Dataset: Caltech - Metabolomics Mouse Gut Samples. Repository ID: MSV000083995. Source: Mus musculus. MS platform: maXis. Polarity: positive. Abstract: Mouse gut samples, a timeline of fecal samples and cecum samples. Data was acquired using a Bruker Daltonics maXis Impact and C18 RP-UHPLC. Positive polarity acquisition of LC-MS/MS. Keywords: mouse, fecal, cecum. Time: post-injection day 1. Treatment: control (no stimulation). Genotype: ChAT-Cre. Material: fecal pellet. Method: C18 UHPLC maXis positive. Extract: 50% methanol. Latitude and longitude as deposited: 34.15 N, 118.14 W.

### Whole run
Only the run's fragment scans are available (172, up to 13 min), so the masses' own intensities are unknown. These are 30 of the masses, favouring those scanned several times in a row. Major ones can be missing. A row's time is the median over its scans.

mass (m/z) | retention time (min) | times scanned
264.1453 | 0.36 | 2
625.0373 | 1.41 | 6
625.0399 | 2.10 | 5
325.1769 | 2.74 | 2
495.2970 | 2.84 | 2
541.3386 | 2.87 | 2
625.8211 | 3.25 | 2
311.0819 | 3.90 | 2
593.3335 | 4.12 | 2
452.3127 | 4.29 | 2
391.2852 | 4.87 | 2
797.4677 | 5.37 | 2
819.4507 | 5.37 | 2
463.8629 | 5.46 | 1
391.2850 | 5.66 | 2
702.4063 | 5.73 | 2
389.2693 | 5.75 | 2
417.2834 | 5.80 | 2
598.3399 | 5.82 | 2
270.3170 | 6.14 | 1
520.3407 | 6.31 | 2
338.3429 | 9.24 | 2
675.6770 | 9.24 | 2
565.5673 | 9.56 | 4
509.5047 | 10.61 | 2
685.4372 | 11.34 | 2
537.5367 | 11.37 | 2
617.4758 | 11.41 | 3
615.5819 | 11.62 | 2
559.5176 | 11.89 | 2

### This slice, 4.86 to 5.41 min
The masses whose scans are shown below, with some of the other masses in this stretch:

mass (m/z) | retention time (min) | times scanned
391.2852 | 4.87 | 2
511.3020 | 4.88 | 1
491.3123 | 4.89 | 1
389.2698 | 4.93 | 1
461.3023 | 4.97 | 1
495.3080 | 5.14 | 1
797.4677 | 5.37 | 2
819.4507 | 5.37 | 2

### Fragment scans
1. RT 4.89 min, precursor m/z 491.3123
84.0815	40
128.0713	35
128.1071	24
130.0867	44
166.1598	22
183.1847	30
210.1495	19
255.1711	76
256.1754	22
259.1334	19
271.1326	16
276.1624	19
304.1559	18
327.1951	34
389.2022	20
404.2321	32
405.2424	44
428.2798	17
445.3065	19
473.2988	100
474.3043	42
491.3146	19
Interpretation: Ion formula probably C27H43N2O6+.
Peak assignments: 84.0815 C5H10N+; 128.0713 C6H10NO2+; 128.1071 C7H14NO+; 130.0867 C6H12NO2+; 166.1598 C11H20N+; 210.1495 C12H20NO2+; 255.1711 C13H23N2O3+; 259.1334 C16H19O3+; 271.1326 C17H19O3+; 304.1559 C17H22NO4+ (C10H21NO2 lost); 327.1951 C21H27O3+ (C6H16N2O3 lost); 404.2321 C22H32N2O5+•; 428.2798 C26H38NO4+ (CH5NO2 lost); 445.3065 C26H41N2O4+ (CH2O2 lost); 491.3146 C27H43N2O6+ precursor

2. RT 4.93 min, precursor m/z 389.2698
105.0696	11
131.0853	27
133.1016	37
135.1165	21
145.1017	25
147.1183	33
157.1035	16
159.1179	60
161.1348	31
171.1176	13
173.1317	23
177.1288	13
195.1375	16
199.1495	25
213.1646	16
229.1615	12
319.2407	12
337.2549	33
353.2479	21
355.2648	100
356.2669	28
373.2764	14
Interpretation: The ion is C24H37O4+.

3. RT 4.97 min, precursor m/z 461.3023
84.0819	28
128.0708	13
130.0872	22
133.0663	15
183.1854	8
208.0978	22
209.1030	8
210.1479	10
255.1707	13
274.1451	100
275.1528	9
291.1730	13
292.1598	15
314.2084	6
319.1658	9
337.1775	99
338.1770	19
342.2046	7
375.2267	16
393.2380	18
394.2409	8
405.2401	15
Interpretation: C26H41N2O5+; most likely C26H40N2O5 as [M+H]+. No structure assigned.
Peak assignments: 84.0819 C5H10N+; 128.0708 C6H10NO2+; 130.0872 C6H12NO2+; 133.0663 C9H9O+; 183.1854 C11H23N2+; 208.0978 C11H14NO3+; 255.1707 C13H23N2O3+; 274.1451 C16H20NO3+ (C10H21NO2 lost); 319.1658 C17H23N2O4+ (C9H18O lost); 337.1775 C17H25N2O5+ (C9H16 lost); 393.2380 C21H33N2O5+ (C5H8 lost); 405.2401 C22H33N2O5+ (C4H8 lost)

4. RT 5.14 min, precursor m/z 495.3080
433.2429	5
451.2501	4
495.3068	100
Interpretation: The ion is C29H44NaO5+. This ion alone may not settle the call.

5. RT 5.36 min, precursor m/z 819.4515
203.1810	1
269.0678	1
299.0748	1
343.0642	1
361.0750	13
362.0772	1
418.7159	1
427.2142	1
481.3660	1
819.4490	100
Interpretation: Tentatively Soyasaponin III, CC1(C)CC(O)C2(C)CCC3(C)C(=CCC4C5(C)CCC(OC6OC(C(=O)O)C(O)C(O)C6OC6OC(CO)C(O)C(O)C6O)C(C)(CO)C5CCC43C)C2C1 or a related isomer (C42H68O14, [M+Na]+).
Peak assignments: 203.1810 C15H23+; 269.0678 C12H13O7+; 299.0748 C11H16NaO8+; 343.0642 C12H16NaO10+; 361.0750 C12H18NaO11+; 427.2142 C25H31O6+; 481.3660 C30H50NaO3+; 819.4490 C42H68NaO14+ precursor

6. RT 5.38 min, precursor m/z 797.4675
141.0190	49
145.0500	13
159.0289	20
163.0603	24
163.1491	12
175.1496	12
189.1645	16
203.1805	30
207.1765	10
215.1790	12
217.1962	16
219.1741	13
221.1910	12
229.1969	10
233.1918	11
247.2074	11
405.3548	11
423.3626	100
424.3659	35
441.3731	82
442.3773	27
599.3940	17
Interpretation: Elutes with scan 5, and together they fit one molecule, C42H68O14, as [M+Na]+ there and [M+H]+ here. Tentatively Soyasaponin III, CC1(C)CC(O)C2(C)CCC3(C)C(=CCC4C5(C)CCC(OC6OC(C(=O)O)C(O)C(O)C6OC6OC(CO)C(O)C(O)C6O)C(C)(CO)C5CCC43C)C2C1 or a related isomer (C42H68O14, [M+H]+). Class: Prenol lipids.
Peak assignments: 141.0190 C6H5O4+; 145.0500 C6H9O4+; 159.0289 C6H7O5+; 163.0603 C6H11O5+; 163.1491 C12H19+; 175.1496 C13H19+; 189.1645 C14H21+; 203.1805 C15H23+; 215.1790 C16H23+; 217.1962 C16H25+; 219.1741 C15H23O+; 221.1910 C15H25O+; 229.1969 C17H25+; 233.1918 C16H25O+; 247.2074 C17H27O+; 405.3548 C30H45+; 423.3626 C30H47O+; 441.3731 C30H49O2+; 599.3940 C36H55O7+ (C6H14O7 lost)

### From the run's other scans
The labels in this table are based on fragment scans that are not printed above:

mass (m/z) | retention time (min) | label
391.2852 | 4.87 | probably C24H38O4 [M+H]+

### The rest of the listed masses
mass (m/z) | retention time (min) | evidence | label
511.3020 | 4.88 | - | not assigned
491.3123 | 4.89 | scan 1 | tentatively C27H43N2O6+
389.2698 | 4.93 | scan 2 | probably C24H37O4+
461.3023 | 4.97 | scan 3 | probably C26H40N2O5 [M+H]+
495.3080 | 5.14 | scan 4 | probably C29H44NaO5+
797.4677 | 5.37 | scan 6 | tentatively Soyasaponin III or an isomer, C42H68O14 [M+H]+
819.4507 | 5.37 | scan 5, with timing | probably [M+Na]+ of the molecule that gives 797.4677 (tentatively Soyasaponin III or an isomer)

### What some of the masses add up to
- At 5.37 min, 2 masses probably come from one molecule, tentatively Soyasaponin III or an isomer (C42H68O14): 797.4677 [M+H]+ and 819.4507 [M+Na]+.